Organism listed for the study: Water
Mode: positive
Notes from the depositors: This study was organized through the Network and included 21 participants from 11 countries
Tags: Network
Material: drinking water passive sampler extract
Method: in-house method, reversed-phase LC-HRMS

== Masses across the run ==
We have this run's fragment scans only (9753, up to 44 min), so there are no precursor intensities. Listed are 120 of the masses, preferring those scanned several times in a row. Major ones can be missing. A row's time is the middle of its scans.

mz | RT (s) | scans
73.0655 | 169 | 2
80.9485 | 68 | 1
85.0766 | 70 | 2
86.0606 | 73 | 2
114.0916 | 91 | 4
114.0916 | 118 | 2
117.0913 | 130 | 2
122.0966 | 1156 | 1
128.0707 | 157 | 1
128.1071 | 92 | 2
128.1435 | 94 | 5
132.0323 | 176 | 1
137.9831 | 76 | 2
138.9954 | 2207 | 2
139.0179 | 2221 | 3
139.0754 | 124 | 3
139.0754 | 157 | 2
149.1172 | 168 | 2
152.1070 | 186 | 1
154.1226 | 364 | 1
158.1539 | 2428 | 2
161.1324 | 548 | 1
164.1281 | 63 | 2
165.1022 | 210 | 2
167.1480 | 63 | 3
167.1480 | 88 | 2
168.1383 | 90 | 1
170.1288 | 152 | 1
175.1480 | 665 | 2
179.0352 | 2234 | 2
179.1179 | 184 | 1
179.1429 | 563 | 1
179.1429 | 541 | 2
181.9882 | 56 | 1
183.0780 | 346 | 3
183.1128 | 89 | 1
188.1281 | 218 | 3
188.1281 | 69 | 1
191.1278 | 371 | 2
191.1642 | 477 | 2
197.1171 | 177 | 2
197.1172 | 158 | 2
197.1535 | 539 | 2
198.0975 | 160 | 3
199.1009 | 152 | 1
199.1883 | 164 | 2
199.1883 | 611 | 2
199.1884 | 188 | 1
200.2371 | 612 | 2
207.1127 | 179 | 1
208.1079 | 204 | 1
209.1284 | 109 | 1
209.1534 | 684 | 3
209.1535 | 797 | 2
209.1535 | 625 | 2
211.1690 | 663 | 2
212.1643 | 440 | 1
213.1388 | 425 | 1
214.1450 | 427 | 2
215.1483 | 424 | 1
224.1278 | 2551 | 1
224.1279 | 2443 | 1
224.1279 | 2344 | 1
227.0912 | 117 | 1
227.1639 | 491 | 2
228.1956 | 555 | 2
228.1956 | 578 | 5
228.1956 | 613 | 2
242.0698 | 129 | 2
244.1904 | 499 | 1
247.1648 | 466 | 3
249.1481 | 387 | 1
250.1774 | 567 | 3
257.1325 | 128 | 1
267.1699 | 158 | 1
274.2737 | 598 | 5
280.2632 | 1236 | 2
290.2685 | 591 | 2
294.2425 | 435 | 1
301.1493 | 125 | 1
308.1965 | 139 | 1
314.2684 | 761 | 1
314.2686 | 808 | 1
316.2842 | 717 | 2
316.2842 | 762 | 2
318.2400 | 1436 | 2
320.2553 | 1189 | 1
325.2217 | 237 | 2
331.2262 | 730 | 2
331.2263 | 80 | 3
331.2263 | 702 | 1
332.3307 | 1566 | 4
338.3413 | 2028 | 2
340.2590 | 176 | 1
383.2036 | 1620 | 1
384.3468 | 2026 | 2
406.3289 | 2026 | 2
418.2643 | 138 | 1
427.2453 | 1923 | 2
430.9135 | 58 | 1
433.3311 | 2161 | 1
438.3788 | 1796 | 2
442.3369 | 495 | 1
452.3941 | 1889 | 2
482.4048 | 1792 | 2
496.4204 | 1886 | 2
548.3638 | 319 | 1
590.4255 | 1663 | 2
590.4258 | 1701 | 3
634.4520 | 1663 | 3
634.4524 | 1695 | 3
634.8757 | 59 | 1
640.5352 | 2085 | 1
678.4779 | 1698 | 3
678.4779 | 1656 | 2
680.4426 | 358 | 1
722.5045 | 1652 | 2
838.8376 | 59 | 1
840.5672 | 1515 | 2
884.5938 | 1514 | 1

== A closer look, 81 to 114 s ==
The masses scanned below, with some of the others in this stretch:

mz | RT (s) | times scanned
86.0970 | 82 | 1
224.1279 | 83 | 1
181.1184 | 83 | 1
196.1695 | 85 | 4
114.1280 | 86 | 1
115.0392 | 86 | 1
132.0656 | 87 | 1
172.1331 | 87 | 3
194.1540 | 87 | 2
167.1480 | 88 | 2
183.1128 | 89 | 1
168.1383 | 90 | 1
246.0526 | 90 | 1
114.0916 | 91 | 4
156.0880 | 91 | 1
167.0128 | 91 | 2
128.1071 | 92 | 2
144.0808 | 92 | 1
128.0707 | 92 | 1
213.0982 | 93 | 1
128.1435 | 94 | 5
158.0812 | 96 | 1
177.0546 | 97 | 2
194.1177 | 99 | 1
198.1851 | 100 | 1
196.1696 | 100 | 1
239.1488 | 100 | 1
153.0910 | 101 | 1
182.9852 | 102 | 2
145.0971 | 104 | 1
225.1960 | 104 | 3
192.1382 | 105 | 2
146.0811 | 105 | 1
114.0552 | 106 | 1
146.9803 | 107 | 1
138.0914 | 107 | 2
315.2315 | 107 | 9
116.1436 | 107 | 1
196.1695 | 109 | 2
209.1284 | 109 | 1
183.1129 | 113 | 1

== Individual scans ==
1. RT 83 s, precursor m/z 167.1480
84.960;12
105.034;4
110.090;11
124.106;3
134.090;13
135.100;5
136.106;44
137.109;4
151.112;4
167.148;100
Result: Precursor loses CH5N to 136.106. No confident formula. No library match.

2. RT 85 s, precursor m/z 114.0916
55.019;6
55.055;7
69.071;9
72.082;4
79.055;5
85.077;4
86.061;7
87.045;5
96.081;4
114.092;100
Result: Ion C6H12NO+, likely [M+H]+ of C6H11NO; structure open.
Ranked candidates for C6H11NO [M+H]+: Caprolactam, OC1=NCCCCC1, p=18%; none of these, p=82%
Annotated peaks: 114.092 = C6H12NO+ precursor; 96.081 = C6H10N+; 86.061 = C4H8NO+; 79.055 = C6H7+; 72.082 = C4H10N+; 69.071 = C5H9+; 55.055 = C4H7+; 55.019 = C3H3O+

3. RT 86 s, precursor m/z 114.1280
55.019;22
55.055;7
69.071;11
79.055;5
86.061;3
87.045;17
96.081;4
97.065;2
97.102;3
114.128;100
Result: Tentative composition C7H16N+.

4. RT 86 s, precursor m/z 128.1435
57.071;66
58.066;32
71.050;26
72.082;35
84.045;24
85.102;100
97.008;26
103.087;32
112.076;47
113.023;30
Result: Ion C8H18N+, likely [M+H]+ of C8H17N; structure open. A better scan would help confirm this.
Annotated peaks: 85.102 = C6H13+; 72.082 = C4H10N+; 58.066 = C3H8N+; 57.071 = C4H9+

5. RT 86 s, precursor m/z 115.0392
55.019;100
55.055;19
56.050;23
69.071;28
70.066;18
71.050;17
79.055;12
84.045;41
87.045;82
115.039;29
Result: Precursor loses CO to 87.045, CO2 to 71.050, C2H4O2 to 55.019. No confident formula. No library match.

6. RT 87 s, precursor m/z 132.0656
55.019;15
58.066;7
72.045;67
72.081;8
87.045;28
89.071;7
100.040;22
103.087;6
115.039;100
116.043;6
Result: Ion C5H10NO3+, likely [M+H]+ of C5H9NO3; structure open.
Ranked candidates for C5H9NO3 [M+H]+: Methyl Succinamate, COC(=O)CCC(N)=O, p=46%; none of these, p=54%
Annotated peaks: 115.039 = C5H7O3+; 100.040 = C4H6NO2+; 87.045 = C4H7O2+; 72.045 = C3H6NO+; 58.066 = C3H8N+; 55.019 = C3H3O+

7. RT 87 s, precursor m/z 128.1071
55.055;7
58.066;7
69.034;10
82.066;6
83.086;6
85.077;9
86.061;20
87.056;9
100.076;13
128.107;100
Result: Ion formula C7H14NO+; adduct and structure open.
Annotated peaks: 128.107 = C7H14NO+ precursor; 100.076 = C5H10NO+; 86.061 = C4H8NO+; 83.086 = C6H11+; 82.066 = C5H8N+; 69.034 = C4H5O+; 58.066 = C3H8N+; 55.055 = C4H7+

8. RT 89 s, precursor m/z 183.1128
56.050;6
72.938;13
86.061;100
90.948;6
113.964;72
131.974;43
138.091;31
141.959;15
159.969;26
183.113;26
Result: Tentative composition C9H15N2O2+.

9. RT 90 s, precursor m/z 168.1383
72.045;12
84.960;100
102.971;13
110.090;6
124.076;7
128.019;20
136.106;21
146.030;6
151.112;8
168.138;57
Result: Tentative composition C10H18NO+. Much of the strong signal is not assigned to this ion.

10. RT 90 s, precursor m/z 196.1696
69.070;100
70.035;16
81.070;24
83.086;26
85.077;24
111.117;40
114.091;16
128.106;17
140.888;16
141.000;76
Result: Ion formula C12H22NO+; adduct and structure open.
Annotated peaks: 128.106 = C7H14NO+; 114.091 = C6H12NO+; 111.117 = C8H15+; 83.086 = C6H11+; 81.070 = C6H9+; 69.070 = C5H9+

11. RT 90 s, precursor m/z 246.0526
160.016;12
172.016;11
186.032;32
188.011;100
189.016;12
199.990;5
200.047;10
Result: Tentative composition C10H13ClNO4+.
Annotated peaks: 200.047 = C9H11ClNO2+; 188.011 = C7H7ClNO3+; 186.032 = C8H9ClNO2+; 172.016 = C7H7ClNO2+; 160.016 = C6H7ClNO2+

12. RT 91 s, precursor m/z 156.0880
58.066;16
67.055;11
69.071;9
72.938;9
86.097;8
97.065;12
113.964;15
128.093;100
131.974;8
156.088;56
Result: Precursor loses CO to 128.093. Fragments with one fitting formula: 97.065 C6H9O+. No confident formula. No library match.

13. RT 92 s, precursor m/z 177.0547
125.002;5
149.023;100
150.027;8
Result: Tentative composition C10H9O3+. May be an in-source fragment.
Annotated peaks: 149.023 = C8H5O3+

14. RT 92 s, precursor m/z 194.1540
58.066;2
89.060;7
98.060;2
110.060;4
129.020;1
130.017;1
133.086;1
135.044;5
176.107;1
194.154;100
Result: Ion formula C12H20NO+; adduct and structure open. A better scan would help confirm this.

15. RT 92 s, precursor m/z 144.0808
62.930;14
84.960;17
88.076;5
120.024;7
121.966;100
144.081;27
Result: Likely inorganic or metal-containing ion.

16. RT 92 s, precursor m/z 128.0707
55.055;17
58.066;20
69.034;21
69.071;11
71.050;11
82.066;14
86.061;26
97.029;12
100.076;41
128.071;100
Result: Ion C6H10NO2+, likely [M+H]+ of C6H9NO2; structure open.
Annotated peaks: 128.071 = C6H10NO2+ precursor; 100.076 = C5H10NO+; 97.029 = C5H5O2+; 86.061 = C4H8NO+; 82.066 = C5H8N+; 71.050 = C4H7O+; 69.071 = C5H9+; 69.034 = C4H5O+; 58.066 = C3H8N+; 55.055 = C4H7+

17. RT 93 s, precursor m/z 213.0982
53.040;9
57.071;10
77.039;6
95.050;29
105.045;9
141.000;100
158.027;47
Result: Fragments with one fitting formula: 105.045 C6H5N2+. No confident formula. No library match.

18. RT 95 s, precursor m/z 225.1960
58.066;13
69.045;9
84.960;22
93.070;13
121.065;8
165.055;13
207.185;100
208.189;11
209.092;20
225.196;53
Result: Ion C13H25N2O+, likely [M+H]+ of C13H24N2O; structure open.
Ranked candidates for C13H24N2O [M+H]+: 1-(1H-imidazol-2-yl)decan-1-ol, CCCCCCCCCC(O)c1ncc[nH]1, p=23%; CCCCCCCCCC(O)c1cnc[nH]1 (in silico), p=3%; none of these, p=74%
Annotated peaks: 225.196 = C13H25N2O+ precursor; 207.185 = C13H23N2+; 121.065 = C8H9O+; 93.070 = C7H9+; 69.045 = C3H5N2+; 58.066 = C3H8N+

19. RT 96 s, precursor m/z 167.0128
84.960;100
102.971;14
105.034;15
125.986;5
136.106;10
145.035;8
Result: Likely inorganic or metal-containing ion.

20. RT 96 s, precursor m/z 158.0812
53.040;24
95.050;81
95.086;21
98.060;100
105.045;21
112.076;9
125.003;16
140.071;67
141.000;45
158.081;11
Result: Ion C7H12NO3+, likely [M+H]+ of C7H11NO3; structure open.
Annotated peaks: 158.081 = C7H12NO3+ precursor; 140.071 = C7H10NO2+; 112.076 = C6H10NO+; 98.060 = C5H8NO+; 95.050 = C6H7O+; 53.040 = C4H5+

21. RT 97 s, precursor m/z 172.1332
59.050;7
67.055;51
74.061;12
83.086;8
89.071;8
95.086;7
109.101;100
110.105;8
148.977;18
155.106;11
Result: Ion formula C9H18NO2+; adduct and structure open.
Annotated peaks: 155.106 = C9H15O2+; 109.101 = C8H13+; 95.086 = C7H11+; 83.086 = C6H11+; 67.055 = C5H7+; 59.050 = C3H7O+

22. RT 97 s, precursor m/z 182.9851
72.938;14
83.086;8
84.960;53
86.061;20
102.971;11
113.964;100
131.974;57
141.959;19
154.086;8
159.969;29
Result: Likely inorganic or metal-containing ion.

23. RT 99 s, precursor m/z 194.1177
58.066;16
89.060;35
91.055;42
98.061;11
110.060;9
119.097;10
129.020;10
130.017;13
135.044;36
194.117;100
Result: Ion C11H16NO2+, likely [M+H]+ of C11H15NO2; structure open.
Annotated peaks: 194.117 = C11H16NO2+ precursor; 135.044 = C8H7O2+; 110.060 = C6H8NO+; 98.061 = C5H8NO+; 91.055 = C7H7+; 58.066 = C3H8N+

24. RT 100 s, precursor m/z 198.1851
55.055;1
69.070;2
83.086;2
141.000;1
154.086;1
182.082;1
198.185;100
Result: Ion formula C12H24NO+; adduct and structure open.
Annotated peaks: 198.185 = C12H24NO+ precursor; 83.086 = C6H11+; 69.070 = C5H9+; 55.055 = C4H7+

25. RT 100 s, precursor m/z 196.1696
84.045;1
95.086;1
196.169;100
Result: Ion formula C12H22NO+; adduct and structure open.
Annotated peaks: 196.169 = C12H22NO+ precursor; 95.086 = C7H11+; 84.045 = C4H6NO+

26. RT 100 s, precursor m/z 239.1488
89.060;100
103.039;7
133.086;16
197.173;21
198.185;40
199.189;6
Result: [M+H]+ of C10H22O6; best candidate, uncertain: pentaethylene glycol, OCCOCCOCCOCCOCCO.
Ranked candidates for C10H22O6 [M+H]+: pentaethylene glycol, OCCOCCOCCOCCOCCO, p=57%; none of these, p=43%
Annotated peaks: 133.086 = C6H13O3+; 103.039 = C4H7O3+; 89.060 = C4H9O2+

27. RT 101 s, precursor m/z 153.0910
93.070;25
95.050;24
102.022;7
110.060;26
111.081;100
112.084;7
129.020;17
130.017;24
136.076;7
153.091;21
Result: Ion formula C9H13O2+; adduct and structure open. May be an in-source fragment.
Annotated peaks: 153.091 = C9H13O2+ precursor; 111.081 = C7H11O+; 95.050 = C6H7O+; 93.070 = C7H9+

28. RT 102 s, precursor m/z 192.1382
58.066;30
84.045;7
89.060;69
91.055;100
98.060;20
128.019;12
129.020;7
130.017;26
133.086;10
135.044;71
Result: Tentative composition C12H18NO+. The call may need more than this one scan. Much of the strong signal is not assigned to this ion.

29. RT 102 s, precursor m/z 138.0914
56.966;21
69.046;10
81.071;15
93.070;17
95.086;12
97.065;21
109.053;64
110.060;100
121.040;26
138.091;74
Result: Ion C8H12NO+, likely [M+H]+ of C8H11NO; structure open.
Ranked candidates for C8H11NO [M+H]+: 4-(ethylamino)phenol, CCNc1ccc(O)cc1, p=10%; none of these, p=90%
Annotated peaks: 138.091 = C8H12NO+ precursor; 110.060 = C6H8NO+; 109.053 = C6H7NO+•; 97.065 = C6H9O+; 95.086 = C7H11+; 93.070 = C7H9+; 81.071 = C6H9+

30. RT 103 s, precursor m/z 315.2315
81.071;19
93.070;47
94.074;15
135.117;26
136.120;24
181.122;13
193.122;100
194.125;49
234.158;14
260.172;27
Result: Ion C21H31O2+, likely [M+H]+ of C21H30O2; structure open.
Ranked candidates for C21H30O2 [M+H]+: delta9-Tetrahydrocannabinol, CCCCCc1cc(O)c2c(c1)OC(C)(C)C1CCC(C)=CC21, p=20%; Cannabidiol, C=C(C)C1CCC(C)=CC1c1c(O)cc(CCCCC)cc1O, p=19%; Isotetrahydrocannabinol, C=C(C)C1CCC2(C)CC1c1c(O)cc(CCCCC)cc1O2, p=4%; C=C(C)C1CCC=C(C)C1c1c(O)cc(CCCCC)cc1O, p=4%; CC=CC1CCC(C)=CC1c1c(O)cc(CCCCC)cc1O, p=4%; none of these, p=49%
Annotated peaks: 193.122 = C12H17O2+; 181.122 = C11H17O2+; 135.117 = C10H15+; 93.070 = C7H9+; 81.071 = C6H9+

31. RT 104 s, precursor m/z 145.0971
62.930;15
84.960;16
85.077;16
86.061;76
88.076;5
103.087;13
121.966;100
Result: Ion C6H13N2O2+, likely [M+H]+ of C6H12N2O2; structure open. Much of the strong signal is not assigned to this ion.

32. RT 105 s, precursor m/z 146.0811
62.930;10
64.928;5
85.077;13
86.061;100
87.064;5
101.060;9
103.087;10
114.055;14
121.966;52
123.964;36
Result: Ion C6H12NO3+, likely [M+H]+ of C6H11NO3; structure open.
Annotated peaks: 114.055 = C5H8NO2+; 101.060 = C5H9O2+; 86.061 = C4H8NO+

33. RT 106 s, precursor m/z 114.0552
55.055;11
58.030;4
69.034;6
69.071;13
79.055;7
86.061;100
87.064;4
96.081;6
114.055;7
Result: Ion formula C5H8NO2+; adduct and structure open.
Ranked candidates: Glutarimide, O=C1CCCC(=O)N1 as [M+H]+, p=8%; glutaramic acid, NC(=O)CCCC(=O)O as [M+H-H2O]+, p=4%; 5-aminolevulinic acid, NCC(=O)CCC(=O)O as [M+H-H2O]+, p=3%; none of these, p=85%
Annotated peaks: 114.055 = C5H8NO2+ precursor; 86.061 = C4H8NO+; 69.034 = C4H5O+; 58.030 = C2H4NO+; 55.055 = C4H7+

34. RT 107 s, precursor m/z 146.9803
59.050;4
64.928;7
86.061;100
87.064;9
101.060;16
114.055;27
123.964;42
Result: Likely inorganic or metal-containing ion. A better scan would help confirm this.

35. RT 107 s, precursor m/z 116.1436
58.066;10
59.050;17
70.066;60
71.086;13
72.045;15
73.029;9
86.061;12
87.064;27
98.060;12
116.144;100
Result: Tentative composition C7H18N+. The call may need more than this one scan.

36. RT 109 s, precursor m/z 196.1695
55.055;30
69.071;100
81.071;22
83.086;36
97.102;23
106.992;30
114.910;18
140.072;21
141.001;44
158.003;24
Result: Ion formula C12H22NO+; adduct and structure open.
Annotated peaks: 97.102 = C7H13+; 83.086 = C6H11+; 81.071 = C6H9+; 69.071 = C5H9+; 55.055 = C4H7+

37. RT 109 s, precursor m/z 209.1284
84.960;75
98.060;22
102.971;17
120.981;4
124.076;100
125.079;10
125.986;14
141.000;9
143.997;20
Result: Tentative composition C11H17N2O2+. The call may need more than this one scan. Much of the strong signal is not assigned to this ion.

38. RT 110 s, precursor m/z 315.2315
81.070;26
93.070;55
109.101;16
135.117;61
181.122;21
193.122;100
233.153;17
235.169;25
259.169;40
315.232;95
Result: Ion C21H31O2+, likely [M+H]+ of C21H30O2; structure open.
Ranked candidates for C21H30O2 [M+H]+: delta9-Tetrahydrocannabinol, CCCCCc1cc(O)c2c(c1)OC(C)(C)C1CCC(C)=CC21, p=21%; Cannabidiol, C=C(C)C1CCC(C)=CC1c1c(O)cc(CCCCC)cc1O, p=19%; Isotetrahydrocannabinol, C=C(C)C1CCC2(C)CC1c1c(O)cc(CCCCC)cc1O2, p=4%; C=C(C)C1CCC=C(C)C1c1c(O)cc(CCCCC)cc1O, p=4%; CC=CC1CCC(C)=CC1c1c(O)cc(CCCCC)cc1O, p=4%; none of these, p=48%
Annotated peaks: 315.232 = C21H31O2+ precursor; 259.169 = C17H23O2+; 235.169 = C15H23O2+; 233.153 = C15H21O2+; 193.122 = C12H17O2+; 181.122 = C11H17O2+; 135.117 = C10H15+; 109.101 = C8H13+; 93.070 = C7H9+; 81.070 = C6H9+

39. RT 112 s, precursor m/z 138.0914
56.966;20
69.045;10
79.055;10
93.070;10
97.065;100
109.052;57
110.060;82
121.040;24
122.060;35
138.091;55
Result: Ion formula C8H12NO+; adduct and structure open.
Annotated peaks: 138.091 = C8H12NO+ precursor; 122.060 = C7H8NO+; 110.060 = C6H8NO+; 109.052 = C6H7NO+•; 97.065 = C6H9O+; 93.070 = C7H9+; 79.055 = C6H7+

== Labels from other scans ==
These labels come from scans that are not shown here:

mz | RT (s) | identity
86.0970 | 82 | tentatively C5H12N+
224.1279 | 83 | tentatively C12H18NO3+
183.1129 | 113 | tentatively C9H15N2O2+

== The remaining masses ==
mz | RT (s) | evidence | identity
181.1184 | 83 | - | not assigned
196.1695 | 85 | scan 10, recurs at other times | C12H22NO+ (perhaps background, or a peak's tail)
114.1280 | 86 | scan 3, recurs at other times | tentatively C7H16N+ (perhaps background, or a peak's tail)
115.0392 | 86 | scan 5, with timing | probably [M+H-NH3]+ of the molecule that gives 132.0656 (C5H9NO3)
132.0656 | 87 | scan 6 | probably C5H9NO3 [M+H]+
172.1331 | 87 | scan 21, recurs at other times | C9H18NO2+ (perhaps background, or a peak's tail)
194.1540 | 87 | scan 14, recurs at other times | probably C12H20NO+ (perhaps background, or a peak's tail)
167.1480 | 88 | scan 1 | not assigned
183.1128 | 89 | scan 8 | tentatively C9H15N2O2+
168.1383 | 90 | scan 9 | tentatively C10H18NO+ (the spectrum may be mixed)
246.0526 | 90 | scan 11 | tentatively C10H13ClNO4+
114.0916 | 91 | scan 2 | probably C6H11NO [M+H]+
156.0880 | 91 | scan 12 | not assigned
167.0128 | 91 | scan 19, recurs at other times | probably an inorganic or metal-containing ion (perhaps background, or a peak's tail)
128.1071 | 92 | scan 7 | C7H14NO+
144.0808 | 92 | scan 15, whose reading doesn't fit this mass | not assigned
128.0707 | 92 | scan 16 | probably C6H9NO2 [M+H]+
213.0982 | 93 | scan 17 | not assigned
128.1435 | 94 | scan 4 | probably C8H17N [M+H]+
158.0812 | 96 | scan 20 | probably C7H11NO3 [M+H]+
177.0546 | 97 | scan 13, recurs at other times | tentatively C10H9O3+ (perhaps background, or a peak's tail)
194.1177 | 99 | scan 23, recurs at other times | probably C11H15NO2 [M+H]+ (perhaps background, or a peak's tail)
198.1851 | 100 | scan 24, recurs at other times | C12H24NO+ (perhaps background, or a peak's tail)
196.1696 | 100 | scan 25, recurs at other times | C12H22NO+ (perhaps background, or a peak's tail)
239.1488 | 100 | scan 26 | tentatively pentaethylene glycol, C10H22O6 [M+H]+, usually a lab contaminant
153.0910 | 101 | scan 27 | C9H13O2+
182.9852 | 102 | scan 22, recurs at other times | probably an inorganic or metal-containing ion (perhaps background, or a peak's tail)
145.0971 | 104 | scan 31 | probably C6H12N2O2 [M+H]+ (the spectrum may be mixed)
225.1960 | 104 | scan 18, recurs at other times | probably C13H24N2O [M+H]+ (perhaps background, or a peak's tail)
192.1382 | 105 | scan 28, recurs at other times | tentatively C12H18NO+ (the spectrum may be mixed) (perhaps background, or a peak's tail)
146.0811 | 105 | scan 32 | probably C6H11NO3 [M+H]+
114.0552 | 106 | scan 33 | C5H8NO2+
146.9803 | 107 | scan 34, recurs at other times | probably an inorganic or metal-containing ion (perhaps background, or a peak's tail)
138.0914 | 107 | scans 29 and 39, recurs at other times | probably C8H11NO [M+H]+ (perhaps background, or a peak's tail)
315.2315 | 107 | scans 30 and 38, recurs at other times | probably C21H30O2 [M+H]+ (perhaps background, or a peak's tail)
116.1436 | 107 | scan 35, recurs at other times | tentatively C7H18N+ (perhaps background, or a peak's tail)
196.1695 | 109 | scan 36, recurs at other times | C12H22NO+ (perhaps background, or a peak's tail)
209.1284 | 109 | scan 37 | tentatively C11H17N2O2+ (the spectrum may be mixed)

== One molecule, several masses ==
- At 87 s, 2 masses probably come from one molecule, C5H9NO3: 132.0656 [M+H]+ and 115.0392 [M+H-NH3]+.